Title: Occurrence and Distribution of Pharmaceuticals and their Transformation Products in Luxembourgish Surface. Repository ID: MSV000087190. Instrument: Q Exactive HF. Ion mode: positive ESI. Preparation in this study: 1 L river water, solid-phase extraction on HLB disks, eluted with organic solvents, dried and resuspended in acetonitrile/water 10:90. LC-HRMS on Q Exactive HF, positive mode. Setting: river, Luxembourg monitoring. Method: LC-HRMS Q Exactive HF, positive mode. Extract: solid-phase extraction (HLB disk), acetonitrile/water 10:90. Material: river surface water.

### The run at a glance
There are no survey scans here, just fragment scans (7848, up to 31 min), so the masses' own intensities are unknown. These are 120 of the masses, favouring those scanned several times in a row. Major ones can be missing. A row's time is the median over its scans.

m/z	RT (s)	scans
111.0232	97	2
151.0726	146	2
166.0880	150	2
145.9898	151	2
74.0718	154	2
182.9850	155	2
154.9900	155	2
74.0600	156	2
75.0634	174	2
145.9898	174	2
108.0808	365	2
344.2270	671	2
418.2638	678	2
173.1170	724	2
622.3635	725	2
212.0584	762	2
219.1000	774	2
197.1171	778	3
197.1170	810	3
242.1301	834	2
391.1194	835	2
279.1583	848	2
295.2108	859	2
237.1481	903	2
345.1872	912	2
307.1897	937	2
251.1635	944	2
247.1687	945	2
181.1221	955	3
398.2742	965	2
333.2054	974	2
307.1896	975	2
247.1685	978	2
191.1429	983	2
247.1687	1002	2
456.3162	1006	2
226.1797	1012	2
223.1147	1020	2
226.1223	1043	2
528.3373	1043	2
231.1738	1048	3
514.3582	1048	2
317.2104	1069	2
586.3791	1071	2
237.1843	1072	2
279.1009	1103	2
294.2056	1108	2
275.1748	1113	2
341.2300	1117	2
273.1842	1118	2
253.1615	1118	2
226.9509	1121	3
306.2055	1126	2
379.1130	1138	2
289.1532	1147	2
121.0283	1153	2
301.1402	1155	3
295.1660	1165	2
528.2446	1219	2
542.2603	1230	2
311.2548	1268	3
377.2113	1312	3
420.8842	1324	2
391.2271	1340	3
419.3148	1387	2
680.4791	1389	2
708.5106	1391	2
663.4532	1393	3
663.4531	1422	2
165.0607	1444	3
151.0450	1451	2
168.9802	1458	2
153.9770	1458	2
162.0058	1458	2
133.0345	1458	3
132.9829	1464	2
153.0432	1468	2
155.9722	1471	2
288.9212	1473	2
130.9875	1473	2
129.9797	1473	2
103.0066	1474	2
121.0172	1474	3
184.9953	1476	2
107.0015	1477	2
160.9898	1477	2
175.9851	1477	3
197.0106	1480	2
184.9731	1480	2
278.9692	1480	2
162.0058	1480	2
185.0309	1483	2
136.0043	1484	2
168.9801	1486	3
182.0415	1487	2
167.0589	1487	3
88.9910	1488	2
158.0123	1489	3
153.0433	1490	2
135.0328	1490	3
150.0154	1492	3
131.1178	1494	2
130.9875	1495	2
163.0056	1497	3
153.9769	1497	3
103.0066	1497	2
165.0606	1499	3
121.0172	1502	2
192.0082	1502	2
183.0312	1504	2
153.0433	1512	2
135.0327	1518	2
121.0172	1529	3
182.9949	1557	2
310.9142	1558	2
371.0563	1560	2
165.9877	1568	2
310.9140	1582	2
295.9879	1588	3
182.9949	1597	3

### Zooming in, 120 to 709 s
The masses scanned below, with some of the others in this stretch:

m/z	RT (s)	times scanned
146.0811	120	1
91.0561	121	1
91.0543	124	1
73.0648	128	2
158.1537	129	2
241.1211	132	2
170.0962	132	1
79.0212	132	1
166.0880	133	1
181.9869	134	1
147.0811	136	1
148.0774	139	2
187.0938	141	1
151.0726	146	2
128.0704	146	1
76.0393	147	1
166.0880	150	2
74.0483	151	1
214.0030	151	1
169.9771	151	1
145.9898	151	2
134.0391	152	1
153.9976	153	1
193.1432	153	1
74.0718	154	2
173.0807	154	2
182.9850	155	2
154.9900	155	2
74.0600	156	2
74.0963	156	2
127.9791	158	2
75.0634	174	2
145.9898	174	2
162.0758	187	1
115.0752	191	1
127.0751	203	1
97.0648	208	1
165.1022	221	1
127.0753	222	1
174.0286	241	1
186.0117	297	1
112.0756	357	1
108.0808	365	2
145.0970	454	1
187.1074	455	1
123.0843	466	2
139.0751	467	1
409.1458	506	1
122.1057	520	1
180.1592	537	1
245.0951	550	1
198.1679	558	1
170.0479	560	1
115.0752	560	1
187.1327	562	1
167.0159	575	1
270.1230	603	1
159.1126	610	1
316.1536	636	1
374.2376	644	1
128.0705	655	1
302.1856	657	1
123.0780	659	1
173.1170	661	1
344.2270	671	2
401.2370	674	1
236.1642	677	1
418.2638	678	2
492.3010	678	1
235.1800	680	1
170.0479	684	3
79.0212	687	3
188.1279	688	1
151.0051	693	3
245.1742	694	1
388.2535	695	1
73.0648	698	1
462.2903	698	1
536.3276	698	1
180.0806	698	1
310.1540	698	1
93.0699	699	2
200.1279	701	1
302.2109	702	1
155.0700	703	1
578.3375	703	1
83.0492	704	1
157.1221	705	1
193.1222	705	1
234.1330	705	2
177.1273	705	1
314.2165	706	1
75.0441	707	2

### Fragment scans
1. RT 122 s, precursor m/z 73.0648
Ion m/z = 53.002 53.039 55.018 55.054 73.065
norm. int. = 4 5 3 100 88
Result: Losses from the precursor: H2O to 55.054. Ion C4H9O+, likely [M+H]+ of C4H8O; structure open. Estimated probability 0.94.
Ranked candidates for C4H8O [M+H]+: Tetrahydrofuran, C1CCOC1, p=25%; Butanone, CCC(C)=O, p=8%; 2-methylpropanal, CC(C)C=O, p=6%; Cyclobutanol, OC1CCC1, p=3%; none of these, p=58%

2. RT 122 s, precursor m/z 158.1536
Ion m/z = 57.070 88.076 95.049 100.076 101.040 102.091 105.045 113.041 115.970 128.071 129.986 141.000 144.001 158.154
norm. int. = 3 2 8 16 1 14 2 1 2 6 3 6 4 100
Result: Losses from the precursor: C4H8 to 102.091. Tentative composition C9H20NO+. Estimated probability 0.66.

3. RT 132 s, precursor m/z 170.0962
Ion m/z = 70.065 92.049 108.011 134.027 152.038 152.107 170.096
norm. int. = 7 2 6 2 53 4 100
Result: Probably not a sample metabolite as such: calcium adduct ion, CaC6H16N3+. Estimated probability 0.72.

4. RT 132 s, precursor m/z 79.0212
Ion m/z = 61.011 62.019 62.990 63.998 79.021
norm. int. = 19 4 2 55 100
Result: Losses from the precursor: H2O to 61.011. Dimethyl sulfoxide, C[S+](C)[O-]; C2H6OS, [M+H]+. No standard was run. Estimated probability 0.90.
Ranked candidates for C2H6OS [M+H]+: Dimethyl sulfoxide, C[S+](C)[O-], p=90%; none of these, p=10%

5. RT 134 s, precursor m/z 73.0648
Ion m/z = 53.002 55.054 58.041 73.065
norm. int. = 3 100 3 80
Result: Losses from the precursor: H2O to 55.054. Ion C4H9O+, likely [M+H]+ of C4H8O; structure open. Estimated probability 0.95.
Ranked candidates for C4H8O [M+H]+: Butanone, CCC(C)=O, p=47%; 2-methylpropanal, CC(C)C=O, p=11%; none of these, p=42%

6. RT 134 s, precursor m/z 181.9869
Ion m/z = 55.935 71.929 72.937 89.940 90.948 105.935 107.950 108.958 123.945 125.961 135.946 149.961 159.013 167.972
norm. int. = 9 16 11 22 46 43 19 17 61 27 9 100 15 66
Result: Likely inorganic or metal-containing ion. Estimated probability 0.80.

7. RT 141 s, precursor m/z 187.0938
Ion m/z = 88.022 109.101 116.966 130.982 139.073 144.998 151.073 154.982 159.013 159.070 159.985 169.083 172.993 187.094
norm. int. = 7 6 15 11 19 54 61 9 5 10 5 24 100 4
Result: Losses from the precursor: H2O to 169.083, 2 H2O to 151.073. No confident formula. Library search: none.

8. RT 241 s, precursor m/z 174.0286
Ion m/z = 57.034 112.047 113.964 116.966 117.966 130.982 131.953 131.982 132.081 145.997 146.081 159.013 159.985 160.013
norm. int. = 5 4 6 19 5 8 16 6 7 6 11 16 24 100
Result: No confident formula. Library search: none.

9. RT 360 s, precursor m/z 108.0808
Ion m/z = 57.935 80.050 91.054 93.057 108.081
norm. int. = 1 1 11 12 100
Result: Ion C7H10N+, likely [M+H]+ of C7H9N; structure open. Estimated probability 0.99. Likely class: Benzene and substituted derivatives.
Ranked candidates for C7H9N [M+H]+: o-Toluidine, Cc1ccccc1N, p=17%; 4-Methylaniline, Cc1ccc(N)cc1, p=13%; none of these, p=70%

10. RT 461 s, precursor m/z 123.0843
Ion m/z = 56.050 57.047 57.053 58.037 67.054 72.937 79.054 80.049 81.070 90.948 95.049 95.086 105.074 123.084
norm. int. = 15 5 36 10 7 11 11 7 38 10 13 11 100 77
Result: Losses from the precursor: H2O to 105.074. No confident formula. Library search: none.

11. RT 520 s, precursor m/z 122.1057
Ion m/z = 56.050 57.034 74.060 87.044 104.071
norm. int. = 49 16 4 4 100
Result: No confident formula. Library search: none.

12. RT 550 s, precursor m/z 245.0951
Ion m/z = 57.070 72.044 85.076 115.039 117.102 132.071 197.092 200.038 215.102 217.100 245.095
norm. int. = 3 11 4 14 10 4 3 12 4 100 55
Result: Tentative composition C10H17N2O3S+. Estimated probability 0.51.

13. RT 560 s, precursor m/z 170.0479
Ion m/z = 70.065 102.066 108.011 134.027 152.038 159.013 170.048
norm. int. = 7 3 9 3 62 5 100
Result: Peaks explained: 152.038 C4H10NO3S+, 134.027 C4H8NO2S+, 108.011 C2H6NO2S+, 70.065 C4H8N+. Ion formula C4H12NO4S+; adduct and structure open. Estimated probability 1.00.

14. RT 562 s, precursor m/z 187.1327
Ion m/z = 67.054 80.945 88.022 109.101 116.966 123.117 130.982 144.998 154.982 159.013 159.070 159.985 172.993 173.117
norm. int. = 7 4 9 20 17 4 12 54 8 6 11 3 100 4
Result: Tentative composition C10H19O3+. The call may need more than this one scan. Some main peaks are unassigned, so the spectrum may be mixed.

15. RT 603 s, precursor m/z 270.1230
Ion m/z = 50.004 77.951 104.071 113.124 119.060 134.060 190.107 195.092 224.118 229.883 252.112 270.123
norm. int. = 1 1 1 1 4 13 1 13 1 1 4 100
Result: Ion C15H16N3O2+, likely [M+H]+ of C15H15N3O2; structure open. Estimated probability 0.93.

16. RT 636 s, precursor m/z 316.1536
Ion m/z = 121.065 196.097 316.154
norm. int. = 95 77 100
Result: Ion C18H22NO4+, likely [M+H]+ of C18H21NO4; structure open. Estimated probability 0.77.

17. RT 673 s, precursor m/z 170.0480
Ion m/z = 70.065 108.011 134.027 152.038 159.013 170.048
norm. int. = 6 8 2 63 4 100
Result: Fragment formulas: 152.038 C4H10NO3S+, 108.011 C2H6NO2S+, 70.065 C4H8N+. Ion formula C4H12NO4S+; adduct and structure open. Estimated probability 1.00.

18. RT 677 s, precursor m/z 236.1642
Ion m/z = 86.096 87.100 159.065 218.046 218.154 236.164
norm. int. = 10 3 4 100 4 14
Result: Ion formula C14H22NO2+; adduct and structure open. This scan alone may not settle the call. Some main peaks are unassigned, so the spectrum may be mixed.

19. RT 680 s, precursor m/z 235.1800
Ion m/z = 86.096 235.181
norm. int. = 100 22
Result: Ion C14H23N2O+, likely [M+H]+ of C14H22N2O; structure open. Estimated probability 0.83.

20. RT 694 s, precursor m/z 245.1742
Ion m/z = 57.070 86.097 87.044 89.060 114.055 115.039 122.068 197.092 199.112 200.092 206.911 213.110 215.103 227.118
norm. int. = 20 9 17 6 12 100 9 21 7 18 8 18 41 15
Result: Tentative composition C13H25O4+. Estimated probability 0.64.

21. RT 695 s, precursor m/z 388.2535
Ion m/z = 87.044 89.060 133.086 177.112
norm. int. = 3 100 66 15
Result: Assigned ions: 177.112 C8H17O4+, 133.086 C6H13O3+, 89.060 C4H9O2+. [M+NH4]+ of C16H34O9, probably Octaethylene glycol, OCCOCCOCCOCCOCCOCCOCCOCCO. Estimated probability 0.88.
Ranked candidates for C16H34O9 [M+NH4]+: Octaethylene glycol, OCCOCCOCCOCCOCCOCCOCCOCCO, p=88%; none of these, p=12%

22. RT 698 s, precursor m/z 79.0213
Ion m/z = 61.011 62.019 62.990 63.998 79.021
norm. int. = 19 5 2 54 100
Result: Losses from the precursor: H2O to 61.011. Dimethyl sulfoxide, C[S+](C)[O-]; C2H6OS, [M+H]+. No standard was run. Estimated probability 0.90.
Ranked candidates for C2H6OS [M+H]+: Dimethyl sulfoxide, C[S+](C)[O-], p=90%; none of these, p=10%

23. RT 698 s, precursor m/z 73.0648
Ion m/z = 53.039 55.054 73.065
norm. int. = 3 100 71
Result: Losses from the precursor: H2O to 55.054. Ion C4H9O+, likely [M+H]+ of C4H8O; structure open. Estimated probability 0.95.
Ranked candidates for C4H8O [M+H]+: Butanone, CCC(C)=O, p=47%; 2-methylpropanal, CC(C)C=O, p=11%; none of these, p=42%

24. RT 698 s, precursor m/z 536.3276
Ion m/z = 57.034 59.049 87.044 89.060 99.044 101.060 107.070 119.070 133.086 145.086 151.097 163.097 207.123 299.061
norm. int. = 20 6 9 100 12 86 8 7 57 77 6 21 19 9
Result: Fragments: 101.060 C5H9O2+, 89.060 C4H9O2+. Ion C22H50NO13+, likely [M+NH4]+ of C22H46O13; structure open. Estimated probability 0.87.
Ranked candidates for C22H46O13 [M+NH4]+: OCCOCCOCCOCCOCC(O)COCC(O)COCCOCCOCCOCCO (in silico), p=9%; OCCOCCOCCOCC(O)COCCOCCOCC(O)COCCOCCOCCO (in silico), p=5%; OCCOCC(COCCO)(COCCO)COCC(COCCO)(COCCO)COCCO, p=3%; none of these, p=83%

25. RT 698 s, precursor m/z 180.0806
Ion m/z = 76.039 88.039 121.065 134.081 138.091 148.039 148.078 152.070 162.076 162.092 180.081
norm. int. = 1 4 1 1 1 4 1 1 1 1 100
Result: Small ions: 88.039 C3H6NO2+, 76.039 C2H6NO2+. No confident formula. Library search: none.

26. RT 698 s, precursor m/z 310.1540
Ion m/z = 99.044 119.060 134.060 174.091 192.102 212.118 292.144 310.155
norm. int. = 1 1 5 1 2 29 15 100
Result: Ion C18H20N3O2+, likely [M+H]+ of C18H19N3O2; structure open. Estimated probability 0.94.
Ranked candidates for C18H19N3O2 [M+H]+: CC(=O)CCC(=O)NC(=Nc1ccccc1)Nc1ccccc1 (in silico), p=16%; none of these, p=84%

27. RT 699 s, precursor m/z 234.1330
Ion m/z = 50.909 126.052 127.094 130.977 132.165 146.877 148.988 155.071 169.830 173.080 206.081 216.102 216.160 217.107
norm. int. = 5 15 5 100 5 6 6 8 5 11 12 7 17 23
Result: Losses from the precursor: NH3 to 217.107. Tentative composition C10H20NO5+. This ion alone may not settle the call.

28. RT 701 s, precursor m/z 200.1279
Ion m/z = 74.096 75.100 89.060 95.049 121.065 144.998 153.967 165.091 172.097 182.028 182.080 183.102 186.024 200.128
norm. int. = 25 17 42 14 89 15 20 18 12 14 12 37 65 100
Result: Losses from the precursor: NH3 to 183.102, C2H4 to 172.097, H2O + NH3 to 165.091. Tentative composition C10H18NO3+. This scan alone may not settle the call. Estimated probability 0.86.

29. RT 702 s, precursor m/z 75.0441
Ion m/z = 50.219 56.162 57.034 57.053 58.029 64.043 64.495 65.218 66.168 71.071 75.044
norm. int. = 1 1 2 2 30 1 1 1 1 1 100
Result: Ion C3H7O2+, likely [M+H]+ of C3H6O2; structure open.

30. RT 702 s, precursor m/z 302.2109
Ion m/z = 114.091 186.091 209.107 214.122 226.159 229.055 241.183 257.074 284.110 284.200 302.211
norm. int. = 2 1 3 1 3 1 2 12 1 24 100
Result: Losses from the precursor: H2O to 284.200. Tentative composition C19H28NO2+. Estimated probability 0.79.

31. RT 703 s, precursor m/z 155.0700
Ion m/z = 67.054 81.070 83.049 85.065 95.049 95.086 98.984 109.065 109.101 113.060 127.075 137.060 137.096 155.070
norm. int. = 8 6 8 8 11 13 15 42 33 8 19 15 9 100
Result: Losses from the precursor: H2O to 137.060, CO to 127.075, CH2O2 to 109.065, C2H4O2 to 95.049. Tentative composition C8H11O3+. Possibly formed in the source. Estimated probability 0.87.

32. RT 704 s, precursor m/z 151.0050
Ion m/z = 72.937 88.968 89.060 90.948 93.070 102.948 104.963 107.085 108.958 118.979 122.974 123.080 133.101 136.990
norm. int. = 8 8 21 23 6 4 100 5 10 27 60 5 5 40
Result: Likely inorganic or metal-containing ion. Estimated probability 0.80.

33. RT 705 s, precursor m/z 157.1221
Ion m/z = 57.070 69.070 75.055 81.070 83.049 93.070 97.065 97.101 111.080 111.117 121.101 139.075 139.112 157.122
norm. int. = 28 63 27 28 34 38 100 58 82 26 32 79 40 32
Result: Peaks explained: 111.080 C7H11O+, 97.065 C6H9O+. Ion C9H17O2+, likely [M+H]+ of C9H16O2; structure open. Estimated probability 0.97. Likely class: Lactones.
Ranked candidates for C9H16O2 [M+H]+: Hept-trans-2-en-1-yl acetate, CCCCC=CCOC(C)=O, p=25%; Allyl hexanoate, C=CCOC(=O)CCCCC, p=8%; hex-2-en-1-yl propanoate, CCCC=CCOC(=O)CC, p=5%; Delta-nonalactone, CCCCC1CCCC(=O)O1, p=4%; none of these, p=58%

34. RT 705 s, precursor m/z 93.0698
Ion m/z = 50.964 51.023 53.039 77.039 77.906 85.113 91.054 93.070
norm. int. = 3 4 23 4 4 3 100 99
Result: Ion formula C7H9+; adduct and structure open.

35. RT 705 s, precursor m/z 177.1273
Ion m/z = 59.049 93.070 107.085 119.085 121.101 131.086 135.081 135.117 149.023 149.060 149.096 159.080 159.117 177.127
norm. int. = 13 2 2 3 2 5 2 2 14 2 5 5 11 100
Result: Losses from the precursor: H2O to 159.117, C2H4 to 149.096, C3H6 to 135.081, C2H6O to 131.086. Fragments: 159.117 C12H15+, 149.096 C10H13O+, 135.081 C9H11O+, 131.086 C10H11+, 119.085 C9H11+, 59.049 C3H7O+. Ion formula C12H17O+; adduct and structure open. Estimated probability 1.00.

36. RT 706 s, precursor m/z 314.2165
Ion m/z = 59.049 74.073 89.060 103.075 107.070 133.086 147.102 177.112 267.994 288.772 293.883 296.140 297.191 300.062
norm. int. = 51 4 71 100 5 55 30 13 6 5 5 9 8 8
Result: Fragments: 133.086 C6H13O3+, 103.075 C5H11O2+, 89.060 C4H9O2+. [M+NH4]+ of C13H28O7, probably hexaethylene glycol monomethyl ether, COCCOCCOCCOCCOCCOCCO. Estimated probability 0.77.
Ranked candidates for C13H28O7 [M+NH4]+: hexaethylene glycol monomethyl ether, COCCOCCOCCOCCOCCOCCO, p=77%; none of these, p=23%

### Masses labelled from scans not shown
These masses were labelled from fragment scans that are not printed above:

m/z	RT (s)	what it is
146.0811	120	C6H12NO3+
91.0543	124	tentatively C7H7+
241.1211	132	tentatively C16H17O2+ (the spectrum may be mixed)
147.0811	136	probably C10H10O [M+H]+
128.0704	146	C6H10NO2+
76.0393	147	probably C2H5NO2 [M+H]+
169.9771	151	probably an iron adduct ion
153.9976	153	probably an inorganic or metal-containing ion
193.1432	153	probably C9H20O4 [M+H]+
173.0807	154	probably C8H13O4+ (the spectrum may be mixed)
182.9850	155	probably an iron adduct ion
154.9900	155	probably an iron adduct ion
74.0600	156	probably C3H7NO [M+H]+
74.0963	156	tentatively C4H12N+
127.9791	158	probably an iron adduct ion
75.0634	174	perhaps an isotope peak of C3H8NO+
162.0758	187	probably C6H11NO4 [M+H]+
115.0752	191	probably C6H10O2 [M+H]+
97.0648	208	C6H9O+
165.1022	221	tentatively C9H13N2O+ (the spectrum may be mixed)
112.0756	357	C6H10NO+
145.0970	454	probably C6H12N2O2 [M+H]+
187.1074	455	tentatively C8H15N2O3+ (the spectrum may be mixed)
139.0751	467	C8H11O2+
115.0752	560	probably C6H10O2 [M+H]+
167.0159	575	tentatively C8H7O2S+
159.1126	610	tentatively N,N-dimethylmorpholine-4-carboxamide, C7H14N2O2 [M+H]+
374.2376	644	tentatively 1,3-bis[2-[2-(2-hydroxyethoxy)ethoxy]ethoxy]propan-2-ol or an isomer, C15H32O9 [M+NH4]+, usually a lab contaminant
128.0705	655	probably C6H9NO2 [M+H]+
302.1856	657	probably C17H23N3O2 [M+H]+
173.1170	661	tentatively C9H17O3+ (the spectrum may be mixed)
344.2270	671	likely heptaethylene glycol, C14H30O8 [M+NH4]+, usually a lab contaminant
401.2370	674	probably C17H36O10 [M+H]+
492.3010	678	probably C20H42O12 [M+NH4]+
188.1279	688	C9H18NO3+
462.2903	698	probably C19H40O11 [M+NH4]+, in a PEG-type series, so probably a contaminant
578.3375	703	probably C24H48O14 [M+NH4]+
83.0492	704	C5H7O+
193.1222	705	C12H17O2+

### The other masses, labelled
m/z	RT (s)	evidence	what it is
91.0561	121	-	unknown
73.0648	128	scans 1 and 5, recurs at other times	probably C4H8O [M+H]+ (perhaps background, or a peak's tail)
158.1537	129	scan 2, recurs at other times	tentatively C9H20NO+ (perhaps background, or a peak's tail)
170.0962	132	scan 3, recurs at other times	probably a calcium adduct ion (perhaps background, or a peak's tail)
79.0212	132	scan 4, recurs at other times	Dimethyl sulfoxide, C2H6OS [M+H]+, usually a lab contaminant (perhaps background, or a peak's tail)
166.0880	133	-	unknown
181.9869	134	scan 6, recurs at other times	probably an inorganic or metal-containing ion (perhaps background, or a peak's tail)
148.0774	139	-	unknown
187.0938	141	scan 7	unknown
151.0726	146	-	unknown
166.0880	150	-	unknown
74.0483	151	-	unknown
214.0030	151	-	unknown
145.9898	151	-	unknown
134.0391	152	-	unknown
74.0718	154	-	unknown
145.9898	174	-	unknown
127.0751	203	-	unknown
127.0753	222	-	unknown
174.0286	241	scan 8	unknown
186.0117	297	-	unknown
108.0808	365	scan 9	probably C7H9N [M+H]+
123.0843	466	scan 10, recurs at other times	unknown (perhaps background, or a peak's tail)
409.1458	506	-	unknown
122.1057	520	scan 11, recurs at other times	unknown (perhaps background, or a peak's tail)
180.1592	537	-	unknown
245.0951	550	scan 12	tentatively C10H17N2O3S+
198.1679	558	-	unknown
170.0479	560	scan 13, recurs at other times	C4H12NO4S+ (perhaps background, or a peak's tail)
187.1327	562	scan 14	tentatively C10H19O3+ (the spectrum may be mixed)
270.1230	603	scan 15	probably C15H15N3O2 [M+H]+
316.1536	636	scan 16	probably C18H21NO4 [M+H]+
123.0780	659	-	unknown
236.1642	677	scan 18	probably C14H22NO2+ (the spectrum may be mixed)
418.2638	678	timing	probably [M+NH4]+ of the molecule that gives 401.2370 (C17H36O10)
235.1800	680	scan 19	probably C14H22N2O [M+H]+
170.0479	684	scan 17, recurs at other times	C4H12NO4S+ (perhaps background, or a peak's tail)
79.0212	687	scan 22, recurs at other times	Dimethyl sulfoxide, C2H6OS [M+H]+, usually a lab contaminant (perhaps background, or a peak's tail)
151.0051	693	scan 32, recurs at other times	probably an inorganic or metal-containing ion (perhaps background, or a peak's tail)
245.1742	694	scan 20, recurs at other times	tentatively C13H25O4+ (perhaps background, or a peak's tail)
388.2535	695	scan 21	likely Octaethylene glycol, C16H34O9 [M+NH4]+, usually a lab contaminant
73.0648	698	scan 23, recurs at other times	probably C4H8O [M+H]+ (perhaps background, or a peak's tail)
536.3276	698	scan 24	probably C22H46O13 [M+NH4]+
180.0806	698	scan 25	unknown
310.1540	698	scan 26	probably C18H19N3O2 [M+H]+
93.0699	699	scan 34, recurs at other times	probably C7H9+ (perhaps background, or a peak's tail)
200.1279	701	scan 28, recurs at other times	tentatively C10H18NO3+ (perhaps background, or a peak's tail)
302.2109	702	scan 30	tentatively C19H28NO2+
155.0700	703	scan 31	tentatively C8H11O3+
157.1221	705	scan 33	probably C9H16O2 [M+H]+
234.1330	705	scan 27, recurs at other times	tentatively C10H20NO5+ (perhaps background, or a peak's tail)
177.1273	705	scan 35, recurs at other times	C12H17O+ (perhaps background, or a peak's tail)
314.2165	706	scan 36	likely hexaethylene glycol monomethyl ether, C13H28O7 [M+NH4]+, usually a lab contaminant
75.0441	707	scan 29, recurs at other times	probably C3H6O2 [M+H]+ (perhaps background, or a peak's tail)

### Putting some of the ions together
- At 674 s, 2 masses probably come from one molecule, C17H36O10: 401.2370 [M+H]+ and 418.2638 [M+NH4]+.